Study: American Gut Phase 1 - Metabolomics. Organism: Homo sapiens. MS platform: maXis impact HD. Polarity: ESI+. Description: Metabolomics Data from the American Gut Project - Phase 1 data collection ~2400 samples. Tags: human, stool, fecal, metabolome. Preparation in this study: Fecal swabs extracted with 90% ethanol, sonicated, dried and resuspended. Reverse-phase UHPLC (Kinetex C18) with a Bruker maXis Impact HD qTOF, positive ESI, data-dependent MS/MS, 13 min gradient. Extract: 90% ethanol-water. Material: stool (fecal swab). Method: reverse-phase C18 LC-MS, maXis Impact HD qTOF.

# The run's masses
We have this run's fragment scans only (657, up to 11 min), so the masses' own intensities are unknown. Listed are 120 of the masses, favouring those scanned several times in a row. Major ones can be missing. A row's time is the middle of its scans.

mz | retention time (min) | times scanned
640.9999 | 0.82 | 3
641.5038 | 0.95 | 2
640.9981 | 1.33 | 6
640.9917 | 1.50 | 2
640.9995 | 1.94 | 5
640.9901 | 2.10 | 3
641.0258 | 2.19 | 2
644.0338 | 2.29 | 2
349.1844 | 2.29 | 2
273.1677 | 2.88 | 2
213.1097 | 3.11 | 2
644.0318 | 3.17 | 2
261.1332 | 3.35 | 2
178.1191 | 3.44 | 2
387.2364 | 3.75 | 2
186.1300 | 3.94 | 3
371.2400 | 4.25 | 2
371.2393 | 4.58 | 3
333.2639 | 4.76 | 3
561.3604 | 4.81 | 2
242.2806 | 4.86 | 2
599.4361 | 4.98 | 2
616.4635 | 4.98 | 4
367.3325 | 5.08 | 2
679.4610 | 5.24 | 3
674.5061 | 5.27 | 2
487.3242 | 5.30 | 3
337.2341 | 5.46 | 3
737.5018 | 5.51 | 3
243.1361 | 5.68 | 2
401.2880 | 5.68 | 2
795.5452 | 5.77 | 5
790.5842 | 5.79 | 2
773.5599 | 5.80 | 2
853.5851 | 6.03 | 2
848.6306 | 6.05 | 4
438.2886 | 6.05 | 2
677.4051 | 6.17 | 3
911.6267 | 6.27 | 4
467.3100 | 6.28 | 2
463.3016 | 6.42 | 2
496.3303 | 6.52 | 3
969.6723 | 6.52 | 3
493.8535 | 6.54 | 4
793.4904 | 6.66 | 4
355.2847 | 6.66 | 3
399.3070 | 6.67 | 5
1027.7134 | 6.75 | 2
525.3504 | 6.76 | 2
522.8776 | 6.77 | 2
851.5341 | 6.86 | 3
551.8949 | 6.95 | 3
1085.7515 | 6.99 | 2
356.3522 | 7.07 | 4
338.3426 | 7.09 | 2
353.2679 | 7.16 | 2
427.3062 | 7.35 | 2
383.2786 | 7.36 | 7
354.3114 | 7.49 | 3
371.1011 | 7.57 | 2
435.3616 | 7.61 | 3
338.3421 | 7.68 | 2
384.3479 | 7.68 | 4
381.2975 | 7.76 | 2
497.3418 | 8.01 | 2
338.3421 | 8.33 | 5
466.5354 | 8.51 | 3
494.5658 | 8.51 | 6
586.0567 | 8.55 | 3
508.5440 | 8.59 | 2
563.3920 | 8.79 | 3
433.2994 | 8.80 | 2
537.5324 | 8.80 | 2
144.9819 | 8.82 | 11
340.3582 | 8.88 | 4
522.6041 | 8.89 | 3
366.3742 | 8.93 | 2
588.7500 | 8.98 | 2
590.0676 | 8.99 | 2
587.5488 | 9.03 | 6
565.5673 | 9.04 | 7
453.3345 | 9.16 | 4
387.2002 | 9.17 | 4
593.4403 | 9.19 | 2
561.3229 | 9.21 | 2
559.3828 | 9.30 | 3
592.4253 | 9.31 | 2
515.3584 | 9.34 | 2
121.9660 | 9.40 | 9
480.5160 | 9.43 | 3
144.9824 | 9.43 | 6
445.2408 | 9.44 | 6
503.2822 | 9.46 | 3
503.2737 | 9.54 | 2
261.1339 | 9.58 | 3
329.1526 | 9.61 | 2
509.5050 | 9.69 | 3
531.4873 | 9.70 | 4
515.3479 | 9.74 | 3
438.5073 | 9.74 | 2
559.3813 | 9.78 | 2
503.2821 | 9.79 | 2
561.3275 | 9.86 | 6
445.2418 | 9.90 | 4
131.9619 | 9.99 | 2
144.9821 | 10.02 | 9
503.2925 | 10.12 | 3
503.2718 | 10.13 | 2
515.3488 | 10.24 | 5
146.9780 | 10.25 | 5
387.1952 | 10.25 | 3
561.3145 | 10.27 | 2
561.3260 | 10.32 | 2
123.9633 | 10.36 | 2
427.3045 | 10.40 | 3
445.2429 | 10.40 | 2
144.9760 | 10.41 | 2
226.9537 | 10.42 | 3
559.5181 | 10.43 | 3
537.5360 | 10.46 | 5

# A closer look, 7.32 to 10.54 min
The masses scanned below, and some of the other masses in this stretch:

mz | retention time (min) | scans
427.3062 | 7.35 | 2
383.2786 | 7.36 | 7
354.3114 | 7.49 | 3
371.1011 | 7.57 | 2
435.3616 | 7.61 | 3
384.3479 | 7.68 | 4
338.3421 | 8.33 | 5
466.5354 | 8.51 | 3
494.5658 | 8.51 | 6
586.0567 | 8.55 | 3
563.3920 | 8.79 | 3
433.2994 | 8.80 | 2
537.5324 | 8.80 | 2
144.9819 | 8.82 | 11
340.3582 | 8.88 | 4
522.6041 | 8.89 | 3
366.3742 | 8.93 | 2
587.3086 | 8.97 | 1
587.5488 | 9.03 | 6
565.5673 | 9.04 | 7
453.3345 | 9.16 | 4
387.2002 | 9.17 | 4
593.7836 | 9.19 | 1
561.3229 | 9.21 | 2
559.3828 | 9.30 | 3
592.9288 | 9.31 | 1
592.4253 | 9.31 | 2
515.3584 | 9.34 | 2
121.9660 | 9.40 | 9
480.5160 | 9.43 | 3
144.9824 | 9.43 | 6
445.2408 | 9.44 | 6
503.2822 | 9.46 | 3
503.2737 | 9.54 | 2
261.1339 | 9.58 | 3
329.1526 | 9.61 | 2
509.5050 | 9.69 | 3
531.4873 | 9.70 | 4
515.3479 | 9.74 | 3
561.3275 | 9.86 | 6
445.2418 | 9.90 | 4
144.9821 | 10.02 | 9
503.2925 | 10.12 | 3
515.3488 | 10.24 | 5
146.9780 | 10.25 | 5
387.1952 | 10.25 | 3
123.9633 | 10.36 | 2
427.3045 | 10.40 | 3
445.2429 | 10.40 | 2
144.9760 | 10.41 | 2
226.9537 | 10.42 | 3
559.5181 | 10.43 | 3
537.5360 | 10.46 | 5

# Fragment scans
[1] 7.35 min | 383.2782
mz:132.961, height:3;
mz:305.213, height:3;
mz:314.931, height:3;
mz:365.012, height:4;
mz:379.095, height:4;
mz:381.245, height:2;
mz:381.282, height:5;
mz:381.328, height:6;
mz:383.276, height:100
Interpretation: Ion formula probably C22H39O5+. A better scan would help confirm this.

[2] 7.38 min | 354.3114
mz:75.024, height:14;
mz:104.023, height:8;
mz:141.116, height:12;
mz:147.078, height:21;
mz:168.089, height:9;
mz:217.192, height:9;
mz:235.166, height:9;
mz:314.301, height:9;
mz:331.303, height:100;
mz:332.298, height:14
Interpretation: Unknown.

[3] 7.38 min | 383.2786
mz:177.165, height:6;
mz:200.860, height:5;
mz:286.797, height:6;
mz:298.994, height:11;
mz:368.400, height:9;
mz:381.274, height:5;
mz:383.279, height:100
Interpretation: Ion formula probably C22H39O5+. A better scan would help confirm this.

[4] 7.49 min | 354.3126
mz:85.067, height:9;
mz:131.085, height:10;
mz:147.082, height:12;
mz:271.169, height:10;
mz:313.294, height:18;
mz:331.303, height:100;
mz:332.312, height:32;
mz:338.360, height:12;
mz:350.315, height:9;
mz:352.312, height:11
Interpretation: Small ions: 131.085 C10H11+.

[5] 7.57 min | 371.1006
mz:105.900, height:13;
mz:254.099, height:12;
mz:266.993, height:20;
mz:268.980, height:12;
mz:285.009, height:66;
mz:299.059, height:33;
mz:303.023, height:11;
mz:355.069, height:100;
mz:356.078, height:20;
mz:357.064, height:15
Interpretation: Reads as siloxane background ion.

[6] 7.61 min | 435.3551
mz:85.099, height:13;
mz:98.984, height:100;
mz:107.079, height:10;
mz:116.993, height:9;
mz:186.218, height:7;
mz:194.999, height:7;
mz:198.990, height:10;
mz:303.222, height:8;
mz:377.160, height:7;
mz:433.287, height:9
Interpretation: [M+Na]+ of C24H48N2O3; a weak lead is 2-amino-6-(octadecanoylamino)hexanoic acid, CCCCCCCCCCCCCCCCCC(=O)NCCCCC(N)C(=O)O or something close to it. A better scan would help confirm this.

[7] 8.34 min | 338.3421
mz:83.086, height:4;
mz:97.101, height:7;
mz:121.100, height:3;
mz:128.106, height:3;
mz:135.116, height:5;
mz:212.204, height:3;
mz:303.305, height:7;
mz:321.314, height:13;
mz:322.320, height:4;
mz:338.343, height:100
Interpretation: C22H44NO+; most likely C22H43NO as [M+H]+. No structure assigned.
Assigned peaks:
- 83.086 C6H11+
- 97.101 C7H13+
- 121.100 C9H13+
- 135.116 C10H15+
- 303.305 C22H39+ loss of H2O + NH3
- 321.314 C22H41O+ loss of NH3
- 338.343 precursor

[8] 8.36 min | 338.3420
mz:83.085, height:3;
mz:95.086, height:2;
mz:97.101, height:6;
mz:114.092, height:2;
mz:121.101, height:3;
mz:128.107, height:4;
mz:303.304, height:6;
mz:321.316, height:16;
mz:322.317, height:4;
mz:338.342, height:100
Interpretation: C22H44NO+; most likely C22H43NO as [M+H]+. No structure assigned.
Assigned peaks:
- 83.085 C6H11+
- 95.086 C7H11+
- 97.101 C7H13+
- 114.092 C6H12NO+
- 121.101 C9H13+
- 128.107 C7H14NO+
- 303.304 C22H39+ loss of H2O + NH3
- 321.316 C22H41O+ loss of NH3
- 338.342 precursor

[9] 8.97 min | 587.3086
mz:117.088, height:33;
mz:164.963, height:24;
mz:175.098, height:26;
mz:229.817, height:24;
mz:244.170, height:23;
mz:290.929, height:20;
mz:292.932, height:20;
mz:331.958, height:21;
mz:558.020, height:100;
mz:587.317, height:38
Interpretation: No confident match or formula.

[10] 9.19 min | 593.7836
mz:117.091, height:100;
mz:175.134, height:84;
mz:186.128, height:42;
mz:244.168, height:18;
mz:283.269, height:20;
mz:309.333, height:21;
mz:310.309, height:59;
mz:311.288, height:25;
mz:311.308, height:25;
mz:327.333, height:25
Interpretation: No annotation.

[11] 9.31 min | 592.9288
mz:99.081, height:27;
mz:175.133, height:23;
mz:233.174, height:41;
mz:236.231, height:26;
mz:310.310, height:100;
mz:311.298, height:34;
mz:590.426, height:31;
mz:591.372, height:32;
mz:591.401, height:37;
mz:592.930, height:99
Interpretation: Unknown.

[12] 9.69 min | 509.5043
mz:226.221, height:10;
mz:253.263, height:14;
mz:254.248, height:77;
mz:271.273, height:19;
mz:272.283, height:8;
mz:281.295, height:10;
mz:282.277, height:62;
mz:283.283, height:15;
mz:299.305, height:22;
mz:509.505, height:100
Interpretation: C32H65N2O2+; most likely C32H64N2O2 as [M+H]+. No structure assigned.
Possible structures for C32H64N2O2 [M+H]+ (probability):
- N-[2-(tetradecanoylamino)ethyl]hexadecanamide, CCCCCCCCCCCCCCCC(=O)NCCNC(=O)CCCCCCCCCCCCC, p=0.50
- other, p=0.50
Assigned peaks:
- 253.263 C16H33N2+
- 254.248 C16H32NO+
- 271.273 C16H35N2O+
- 281.295 C18H37N2+
- 282.277 C18H36NO+
- 299.305 C18H39N2O+
- 509.505 precursor

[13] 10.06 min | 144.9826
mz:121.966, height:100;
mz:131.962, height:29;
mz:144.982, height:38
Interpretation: Reads as inorganic or metal-containing ion.

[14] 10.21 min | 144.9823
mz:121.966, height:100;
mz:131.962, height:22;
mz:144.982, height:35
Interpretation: Reads as inorganic or metal-containing ion.

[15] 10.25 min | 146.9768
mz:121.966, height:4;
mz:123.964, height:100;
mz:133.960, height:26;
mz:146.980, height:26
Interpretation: Reads as inorganic or metal-containing ion.

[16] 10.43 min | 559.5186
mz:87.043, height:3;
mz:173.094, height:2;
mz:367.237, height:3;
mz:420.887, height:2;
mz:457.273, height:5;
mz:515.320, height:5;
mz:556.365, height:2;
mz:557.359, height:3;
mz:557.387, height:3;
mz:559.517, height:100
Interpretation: The ion is C34H68N2NaO2+. This ion alone may not settle the call.

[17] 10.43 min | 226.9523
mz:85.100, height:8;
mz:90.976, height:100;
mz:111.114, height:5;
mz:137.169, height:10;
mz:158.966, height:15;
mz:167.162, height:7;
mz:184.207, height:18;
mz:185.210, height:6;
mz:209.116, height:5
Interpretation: Reads as salt cluster ion.

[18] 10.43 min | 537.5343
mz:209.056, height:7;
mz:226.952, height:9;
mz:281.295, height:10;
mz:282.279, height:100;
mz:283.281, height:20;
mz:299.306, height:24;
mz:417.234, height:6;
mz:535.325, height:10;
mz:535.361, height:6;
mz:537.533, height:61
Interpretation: [M+H]+ of C34H68N2O2; a weak lead is N-[2-(hexadecanoylamino)ethyl]hexadecanamide, CCCCCCCCCCCCCCCC(=O)NCCNC(=O)CCCCCCCCCCCCCCC or something close to it. A better scan would help confirm this.
Assigned peaks:
- 281.295 C18H37N2+
- 282.279 C18H36NO+
- 299.306 C18H39N2O+
- 537.533 precursor

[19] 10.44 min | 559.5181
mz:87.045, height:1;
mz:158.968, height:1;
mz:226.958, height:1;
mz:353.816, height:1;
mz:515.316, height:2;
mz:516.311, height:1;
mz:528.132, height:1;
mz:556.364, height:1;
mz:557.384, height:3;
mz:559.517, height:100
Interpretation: Appears at about the same time as scan 18, and together they fit one molecule, C34H68N2O2, as [M+H]+ there and [M+Na]+ here. That would make the ion C34H68N2NaO2+.

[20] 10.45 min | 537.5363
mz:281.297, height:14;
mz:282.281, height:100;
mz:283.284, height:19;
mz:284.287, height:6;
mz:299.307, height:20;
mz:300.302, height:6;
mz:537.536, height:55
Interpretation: The ion is C34H69N2O2+. A better scan would help confirm this.

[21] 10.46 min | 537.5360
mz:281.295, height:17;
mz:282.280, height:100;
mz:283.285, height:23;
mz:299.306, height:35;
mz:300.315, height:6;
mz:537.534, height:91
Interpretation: [M+H]+ of C34H68N2O2; a weak lead is N-[2-(hexadecanoylamino)ethyl]hexadecanamide, CCCCCCCCCCCCCCCC(=O)NCCNC(=O)CCCCCCCCCCCCCCC or something close to it.
Assigned peaks:
- 281.295 C18H37N2+
- 282.280 C18H36NO+
- 299.306 C18H39N2O+
- 537.534 precursor

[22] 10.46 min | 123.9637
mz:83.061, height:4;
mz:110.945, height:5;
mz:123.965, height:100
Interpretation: Reads as inorganic or metal-containing ion. A better scan would help confirm this.

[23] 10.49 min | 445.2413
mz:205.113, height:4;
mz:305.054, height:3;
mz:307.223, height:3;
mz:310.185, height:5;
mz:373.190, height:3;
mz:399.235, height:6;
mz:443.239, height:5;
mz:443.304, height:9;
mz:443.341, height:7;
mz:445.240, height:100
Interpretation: Ion formula probably C27H30FN4O+. A better scan would help confirm this.

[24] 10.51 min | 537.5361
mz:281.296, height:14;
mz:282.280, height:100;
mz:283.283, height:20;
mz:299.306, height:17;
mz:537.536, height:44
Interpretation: [M+H]+ of C34H68N2O2; a weak lead is N-[2-(hexadecanoylamino)ethyl]hexadecanamide, CCCCCCCCCCCCCCCC(=O)NCCNC(=O)CCCCCCCCCCCCCCC or something close to it.
Assigned peaks:
- 281.296 C18H37N2+
- 282.280 C18H36NO+
- 299.306 C18H39N2O+
- 537.536 precursor

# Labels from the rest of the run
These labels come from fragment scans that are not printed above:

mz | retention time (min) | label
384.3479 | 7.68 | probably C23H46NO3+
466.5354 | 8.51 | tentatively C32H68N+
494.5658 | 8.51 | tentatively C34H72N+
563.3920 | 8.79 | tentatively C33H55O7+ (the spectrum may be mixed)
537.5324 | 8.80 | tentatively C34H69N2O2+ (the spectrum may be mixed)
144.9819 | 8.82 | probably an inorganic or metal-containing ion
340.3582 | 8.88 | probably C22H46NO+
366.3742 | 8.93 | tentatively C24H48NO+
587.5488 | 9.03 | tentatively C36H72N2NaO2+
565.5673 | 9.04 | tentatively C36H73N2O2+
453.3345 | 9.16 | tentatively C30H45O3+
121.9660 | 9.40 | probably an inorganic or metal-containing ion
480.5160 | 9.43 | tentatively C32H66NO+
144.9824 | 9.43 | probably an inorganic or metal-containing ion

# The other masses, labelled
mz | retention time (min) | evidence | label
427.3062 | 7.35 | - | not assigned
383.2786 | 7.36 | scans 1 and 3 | tentatively C22H39O5+
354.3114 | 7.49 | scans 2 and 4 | not assigned
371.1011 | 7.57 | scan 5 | probably a siloxane background ion
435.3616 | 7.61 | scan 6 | tentatively 2-amino-6-(octadecanoylamino)hexanoic acid or an isomer, C24H48N2O3 [M+Na]+
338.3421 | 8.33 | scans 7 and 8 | probably C22H43NO [M+H]+
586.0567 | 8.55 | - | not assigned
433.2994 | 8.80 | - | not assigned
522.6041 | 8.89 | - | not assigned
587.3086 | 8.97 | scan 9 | not assigned
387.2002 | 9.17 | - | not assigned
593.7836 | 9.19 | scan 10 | not assigned
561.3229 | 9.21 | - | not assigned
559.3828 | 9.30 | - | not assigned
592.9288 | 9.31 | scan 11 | not assigned
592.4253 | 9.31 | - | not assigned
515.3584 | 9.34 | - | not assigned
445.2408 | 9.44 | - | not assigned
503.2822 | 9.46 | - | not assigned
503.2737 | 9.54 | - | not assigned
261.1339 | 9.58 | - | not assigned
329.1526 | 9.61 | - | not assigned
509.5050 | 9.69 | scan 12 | probably C32H64N2O2 [M+H]+
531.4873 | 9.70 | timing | probably [M+Na]+ of the molecule that gives 509.5050 (C32H64N2O2)
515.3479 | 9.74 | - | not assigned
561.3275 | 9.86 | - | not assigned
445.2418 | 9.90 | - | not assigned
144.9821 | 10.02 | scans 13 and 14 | probably an inorganic or metal-containing ion
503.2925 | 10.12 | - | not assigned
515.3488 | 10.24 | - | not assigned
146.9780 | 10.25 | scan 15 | probably an inorganic or metal-containing ion
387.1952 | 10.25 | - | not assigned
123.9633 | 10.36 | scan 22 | probably an inorganic or metal-containing ion
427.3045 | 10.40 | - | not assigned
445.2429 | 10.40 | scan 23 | tentatively C27H30FN4O+
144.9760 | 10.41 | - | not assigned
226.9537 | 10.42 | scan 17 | probably a salt cluster ion
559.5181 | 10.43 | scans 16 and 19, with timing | probably [M+Na]+ of the molecule that gives 537.5360 (tentatively N-[2-(hexadecanoylamino)ethyl]hexadecanamide or an isomer), usually a lab contaminant
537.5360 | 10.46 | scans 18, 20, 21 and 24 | tentatively N-[2-(hexadecanoylamino)ethyl]hexadecanamide or an isomer, C34H68N2O2 [M+H]+, usually a lab contaminant

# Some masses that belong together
- At 9.69 min, 2 masses probably come from one molecule, C32H64N2O2: 509.5050 [M+H]+ and 531.4873 [M+Na]+.
- At 10.46 min, 2 masses probably come from one molecule, tentatively N-[2-(hexadecanoylamino)ethyl]hexadecanamide or an isomer (C34H68N2O2), usually a lab contaminant: 537.5360 [M+H]+ and 559.5181 [M+Na]+.